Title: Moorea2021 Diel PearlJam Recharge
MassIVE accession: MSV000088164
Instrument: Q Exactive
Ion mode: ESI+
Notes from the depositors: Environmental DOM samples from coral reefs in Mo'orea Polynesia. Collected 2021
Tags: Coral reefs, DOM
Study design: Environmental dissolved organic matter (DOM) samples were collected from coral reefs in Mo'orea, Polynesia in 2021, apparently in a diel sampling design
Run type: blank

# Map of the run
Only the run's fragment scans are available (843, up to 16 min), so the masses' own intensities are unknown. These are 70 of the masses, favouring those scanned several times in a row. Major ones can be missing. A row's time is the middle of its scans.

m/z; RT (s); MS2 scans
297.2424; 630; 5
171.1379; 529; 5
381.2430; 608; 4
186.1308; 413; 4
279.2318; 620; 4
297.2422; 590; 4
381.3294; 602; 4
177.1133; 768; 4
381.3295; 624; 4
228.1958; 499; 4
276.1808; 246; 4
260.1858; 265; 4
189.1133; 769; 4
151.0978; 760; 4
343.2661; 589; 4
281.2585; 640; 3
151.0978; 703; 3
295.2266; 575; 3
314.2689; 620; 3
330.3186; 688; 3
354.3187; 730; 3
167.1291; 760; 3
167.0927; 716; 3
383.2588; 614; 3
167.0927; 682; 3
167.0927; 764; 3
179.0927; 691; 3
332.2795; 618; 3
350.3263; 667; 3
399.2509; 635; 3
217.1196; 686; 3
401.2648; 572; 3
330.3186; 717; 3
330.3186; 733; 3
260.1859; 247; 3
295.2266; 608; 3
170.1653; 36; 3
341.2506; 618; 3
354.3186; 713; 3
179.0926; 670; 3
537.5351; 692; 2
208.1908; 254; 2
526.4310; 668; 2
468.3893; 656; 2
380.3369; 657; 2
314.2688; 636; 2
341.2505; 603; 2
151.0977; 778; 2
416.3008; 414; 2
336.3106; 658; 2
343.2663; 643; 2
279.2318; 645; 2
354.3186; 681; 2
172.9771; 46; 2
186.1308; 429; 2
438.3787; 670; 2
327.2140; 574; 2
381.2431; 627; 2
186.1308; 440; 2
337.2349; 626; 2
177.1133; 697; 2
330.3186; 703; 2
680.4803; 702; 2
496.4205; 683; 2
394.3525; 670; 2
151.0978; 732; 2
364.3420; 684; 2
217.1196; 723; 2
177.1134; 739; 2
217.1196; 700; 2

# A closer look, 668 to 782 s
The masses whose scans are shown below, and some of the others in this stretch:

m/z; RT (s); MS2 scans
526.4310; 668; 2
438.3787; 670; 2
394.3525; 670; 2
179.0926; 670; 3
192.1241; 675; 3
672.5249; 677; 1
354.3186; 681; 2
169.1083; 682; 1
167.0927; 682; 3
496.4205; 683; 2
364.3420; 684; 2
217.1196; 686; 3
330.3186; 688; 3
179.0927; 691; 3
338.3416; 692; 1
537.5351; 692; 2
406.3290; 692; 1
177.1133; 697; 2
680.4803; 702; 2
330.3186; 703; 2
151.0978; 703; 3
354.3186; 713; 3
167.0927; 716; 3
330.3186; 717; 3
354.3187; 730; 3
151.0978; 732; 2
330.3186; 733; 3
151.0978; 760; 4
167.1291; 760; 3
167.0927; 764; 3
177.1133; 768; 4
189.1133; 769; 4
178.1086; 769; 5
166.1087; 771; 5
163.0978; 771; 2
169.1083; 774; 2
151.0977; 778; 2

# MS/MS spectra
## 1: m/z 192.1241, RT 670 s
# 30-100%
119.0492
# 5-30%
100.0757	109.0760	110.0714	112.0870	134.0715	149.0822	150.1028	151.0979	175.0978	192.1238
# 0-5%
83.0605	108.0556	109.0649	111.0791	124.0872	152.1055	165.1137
Ion formula probably C9H14N5+.

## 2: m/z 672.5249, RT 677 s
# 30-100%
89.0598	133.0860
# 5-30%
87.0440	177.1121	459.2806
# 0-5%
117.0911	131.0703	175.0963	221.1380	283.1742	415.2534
Likely formula C34H70O11 ([M+NH4]+, ion C34H74NO11+). (p = 0.93).
Peak formulas, by exact mass:
- m/z 87.0440 C4H7O2+
- m/z 89.0598 C4H9O2+
- m/z 133.0860 C6H13O3+
- m/z 177.1121 C8H17O4+
- m/z 459.2806 C20H43O11+
Possible structures for C34H70O11 [M+NH4]+ (probability):
- CCCCCCCCCCCCCCOCCOCCOCCOCCOCCOCCOCCOCCOCCOCCO, p=0.28
- CCCCCCCCCCCCC(C)OCCOCCOCCOCCOCCOCCOCCOCCOCCOCCO (in silico), p=0.05
- other, p=0.67

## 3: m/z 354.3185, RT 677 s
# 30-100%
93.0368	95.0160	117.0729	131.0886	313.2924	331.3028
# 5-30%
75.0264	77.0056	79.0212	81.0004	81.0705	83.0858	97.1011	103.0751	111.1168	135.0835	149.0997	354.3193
Fragments with one fitting formula: 111.1168 C8H15+, 103.0751 C5H11O2+, 97.1011 C7H13+, 83.0858 C6H11+. Formula: undetermined. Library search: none.

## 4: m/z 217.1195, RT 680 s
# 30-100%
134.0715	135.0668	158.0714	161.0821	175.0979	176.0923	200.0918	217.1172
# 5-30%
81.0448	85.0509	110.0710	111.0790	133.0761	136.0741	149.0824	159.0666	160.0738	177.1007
Fragments with one fitting formula: 161.0821 C8H9N4+, 159.0666 C8H7N4+, 158.0714 C9H8N3+, 149.0824 C7H9N4+, 135.0668 C6H7N4+, 134.0715 C7H8N3+, 110.0710 C5H8N3+, 81.0448 C4H5N2+. Commonly read as 110.0710 (histidine immonium), though other structures fit. Formula: undetermined. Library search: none.

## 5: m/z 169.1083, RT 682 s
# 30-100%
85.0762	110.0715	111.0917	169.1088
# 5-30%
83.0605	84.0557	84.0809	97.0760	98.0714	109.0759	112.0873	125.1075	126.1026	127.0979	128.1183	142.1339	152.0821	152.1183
Ion formula C7H13N4O+; adduct and structure open. (p = 0.98).
Peak formulas, by exact mass:
- m/z 83.0605 C4H7N2+
- m/z 84.0557 C3H6N3+
- m/z 84.0809 C5H10N+
- m/z 85.0762 C4H9N2+
- m/z 97.0760 C5H9N2+
- m/z 98.0714 C4H8N3+
- m/z 109.0759 C6H9N2+
- m/z 110.0715 C5H8N3+
- m/z 111.0917 C6H11N2+
- m/z 112.0873 C5H10N3+
- m/z 126.1026 C6H12N3+
- m/z 127.0979 C5H11N4+
- m/z 152.0821 C7H10N3O+
- m/z 169.1088 C7H13N4O+ (precursor)

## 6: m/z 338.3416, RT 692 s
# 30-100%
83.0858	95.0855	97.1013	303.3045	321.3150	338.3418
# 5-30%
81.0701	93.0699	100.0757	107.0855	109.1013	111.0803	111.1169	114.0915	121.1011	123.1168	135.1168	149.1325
Ion formula C22H44NO+; adduct and structure open. (p = 1.00).
Peak formulas, by exact mass:
- m/z 81.0701 C6H9+
- m/z 83.0858 C6H11+
- m/z 93.0699 C7H9+
- m/z 95.0855 C7H11+
- m/z 97.1013 C7H13+
- m/z 100.0757 C5H10NO+
- m/z 107.0855 C8H11+
- m/z 109.1013 C8H13+
- m/z 111.0803 C7H11O+
- m/z 111.1169 C8H15+
- m/z 114.0915 C6H12NO+
- m/z 121.1011 C9H13+
- m/z 123.1168 C9H15+
- m/z 135.1168 C10H15+
- m/z 149.1325 C11H17+
- m/z 303.3045 C22H39+
- m/z 321.3150 C22H41O+
- m/z 338.3418 C22H44NO+ (precursor)

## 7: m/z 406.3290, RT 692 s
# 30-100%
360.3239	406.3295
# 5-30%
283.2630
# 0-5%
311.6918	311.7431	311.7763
Ion formula probably C23H45NNaO3+. (p = 0.71).
Peak formulas, by exact mass:
- m/z 283.2630 C18H35O2+
- m/z 360.3239 C22H43NNaO+
- m/z 406.3295 C23H45NNaO3+ (precursor)

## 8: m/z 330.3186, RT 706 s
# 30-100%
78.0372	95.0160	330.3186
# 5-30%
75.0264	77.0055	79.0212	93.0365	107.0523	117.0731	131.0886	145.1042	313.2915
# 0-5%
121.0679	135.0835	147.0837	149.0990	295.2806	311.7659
Mass differences fit NH3 to 313.2915. Formula: undetermined. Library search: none.

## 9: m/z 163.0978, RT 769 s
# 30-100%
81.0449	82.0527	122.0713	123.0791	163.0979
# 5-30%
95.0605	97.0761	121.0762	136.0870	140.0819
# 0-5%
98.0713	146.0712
Ion formula C8H11N4+; adduct and structure open. (p = 1.00).
Peak formulas, by exact mass:
- m/z 81.0449 C4H5N2+
- m/z 95.0605 C5H7N2+
- m/z 97.0761 C5H9N2+
- m/z 121.0762 C7H9N2+
- m/z 122.0713 C6H8N3+
- m/z 123.0791 C6H9N3+•
- m/z 136.0870 C7H10N3+
- m/z 146.0712 C8H8N3+
- m/z 163.0979 C8H11N4+ (precursor)

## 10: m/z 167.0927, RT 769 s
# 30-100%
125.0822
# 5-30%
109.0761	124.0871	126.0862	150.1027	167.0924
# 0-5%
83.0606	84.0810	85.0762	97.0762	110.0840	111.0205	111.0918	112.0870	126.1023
Likely formula C7H10N4O ([M+H]+, ion C7H11N4O+). (p = 0.94).
Peak formulas, by exact mass:
- m/z 109.0761 C6H9N2+
- m/z 124.0871 C6H10N3+
- m/z 125.0822 C5H9N4+
- m/z 167.0924 C7H11N4O+ (precursor)
Possible structures for C7H10N4O [M+H]+ (probability):
- CC(=O)Nc1nc(C)nc(C)n1 (in silico), p=0.06
- CC(=O)Nc1nnc(C)c(C)n1 (in silico), p=0.05
- N-[6-(methylamino)pyrimidin-4-yl]acetamide, CNc1cc(NC(C)=O)ncn1, p=0.04
- other, p=0.85

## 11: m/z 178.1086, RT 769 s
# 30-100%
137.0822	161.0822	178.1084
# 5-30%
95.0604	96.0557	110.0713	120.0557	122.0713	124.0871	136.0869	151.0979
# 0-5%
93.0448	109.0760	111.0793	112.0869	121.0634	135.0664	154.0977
Ion formula C8H12N5+; adduct and structure open. (p = 1.00).
Peak formulas, by exact mass:
- m/z 95.0604 C5H7N2+
- m/z 96.0557 C4H6N3+
- m/z 109.0760 C6H9N2+
- m/z 110.0713 C5H8N3+
- m/z 120.0557 C6H6N3+
- m/z 122.0713 C6H8N3+
- m/z 124.0871 C6H10N3+
- m/z 135.0664 C6H7N4+
- m/z 136.0869 C7H10N3+
- m/z 137.0822 C6H9N4+
- m/z 151.0979 C7H11N4+
- m/z 161.0822 C8H9N4+
- m/z 178.1084 C8H12N5+ (precursor)

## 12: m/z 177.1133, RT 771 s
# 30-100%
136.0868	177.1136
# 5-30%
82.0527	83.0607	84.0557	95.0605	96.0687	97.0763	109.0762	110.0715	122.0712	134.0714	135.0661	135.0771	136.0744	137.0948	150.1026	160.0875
Ion formula C9H13N4+; adduct and structure open. (p = 1.00).
Peak formulas, by exact mass:
- m/z 83.0607 C4H7N2+
- m/z 84.0557 C3H6N3+
- m/z 95.0605 C5H7N2+
- m/z 97.0763 C5H9N2+
- m/z 109.0762 C6H9N2+
- m/z 110.0715 C5H8N3+
- m/z 122.0712 C6H8N3+
- m/z 134.0714 C7H8N3+
- m/z 135.0661 C6H7N4+
- m/z 136.0744 C6H8N4+•
- m/z 136.0868 C7H10N3+
- m/z 137.0948 C7H11N3+•
- m/z 150.1026 C8H12N3+
- m/z 160.0875 C9H10N3+
- m/z 177.1136 C9H13N4+ (precursor)

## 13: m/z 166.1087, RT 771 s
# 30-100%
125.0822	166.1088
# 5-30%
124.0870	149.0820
Ion formula C7H12N5+; adduct and structure open. (p = 1.00).
Peak formulas, by exact mass:
- m/z 124.0870 C6H10N3+
- m/z 125.0822 C5H9N4+
- m/z 149.0820 C7H9N4+
- m/z 166.1088 C7H12N5+ (precursor)

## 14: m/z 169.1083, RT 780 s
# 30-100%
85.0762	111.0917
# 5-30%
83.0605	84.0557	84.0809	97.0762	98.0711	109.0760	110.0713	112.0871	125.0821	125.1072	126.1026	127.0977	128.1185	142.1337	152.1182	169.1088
Ion formula C7H13N4O+; adduct and structure open. (p = 0.98).
Peak formulas, by exact mass:
- m/z 83.0605 C4H7N2+
- m/z 84.0557 C3H6N3+
- m/z 84.0809 C5H10N+
- m/z 85.0762 C4H9N2+
- m/z 97.0762 C5H9N2+
- m/z 98.0711 C4H8N3+
- m/z 109.0760 C6H9N2+
- m/z 110.0713 C5H8N3+
- m/z 111.0917 C6H11N2+
- m/z 112.0871 C5H10N3+
- m/z 125.0821 C5H9N4+
- m/z 126.1026 C6H12N3+
- m/z 127.0977 C5H11N4+
- m/z 169.1088 C7H13N4O+ (precursor)

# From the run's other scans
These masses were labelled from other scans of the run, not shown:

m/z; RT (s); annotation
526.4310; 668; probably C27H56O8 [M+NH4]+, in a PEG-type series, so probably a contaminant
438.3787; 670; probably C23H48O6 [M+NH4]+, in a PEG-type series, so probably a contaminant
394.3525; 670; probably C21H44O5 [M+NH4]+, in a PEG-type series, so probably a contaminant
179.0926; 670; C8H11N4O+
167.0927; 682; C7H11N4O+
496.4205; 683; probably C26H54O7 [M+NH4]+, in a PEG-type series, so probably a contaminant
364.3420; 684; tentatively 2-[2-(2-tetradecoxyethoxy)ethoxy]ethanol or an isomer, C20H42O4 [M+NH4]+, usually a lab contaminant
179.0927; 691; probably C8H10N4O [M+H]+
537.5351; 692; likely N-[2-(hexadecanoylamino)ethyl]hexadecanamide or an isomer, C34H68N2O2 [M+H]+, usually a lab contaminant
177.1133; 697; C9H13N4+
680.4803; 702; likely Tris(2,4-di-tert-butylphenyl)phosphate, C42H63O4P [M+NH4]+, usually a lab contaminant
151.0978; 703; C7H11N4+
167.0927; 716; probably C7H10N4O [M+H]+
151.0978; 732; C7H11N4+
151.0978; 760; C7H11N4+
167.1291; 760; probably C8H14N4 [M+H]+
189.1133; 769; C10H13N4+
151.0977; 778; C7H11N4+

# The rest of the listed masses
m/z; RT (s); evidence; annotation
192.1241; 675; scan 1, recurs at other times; tentatively C9H14N5+ (perhaps background, or a peak's tail)
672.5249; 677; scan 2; probably C34H70O11 [M+NH4]+, in a PEG-type series, so probably a contaminant
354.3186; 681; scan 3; not assigned
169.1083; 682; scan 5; C7H13N4O+
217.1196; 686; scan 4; not assigned
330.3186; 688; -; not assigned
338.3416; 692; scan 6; C22H44NO+
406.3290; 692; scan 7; tentatively C23H45NNaO3+
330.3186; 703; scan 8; not assigned
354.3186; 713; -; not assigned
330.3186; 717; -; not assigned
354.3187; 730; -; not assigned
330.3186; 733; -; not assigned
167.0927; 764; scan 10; probably C7H10N4O [M+H]+
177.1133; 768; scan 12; C9H13N4+
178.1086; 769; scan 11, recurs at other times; C8H12N5+ (perhaps background, or a peak's tail)
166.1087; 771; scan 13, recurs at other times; C7H12N5+ (perhaps background, or a peak's tail)
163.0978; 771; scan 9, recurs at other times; C8H11N4+ (perhaps background, or a peak's tail)
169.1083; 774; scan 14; C7H13N4O+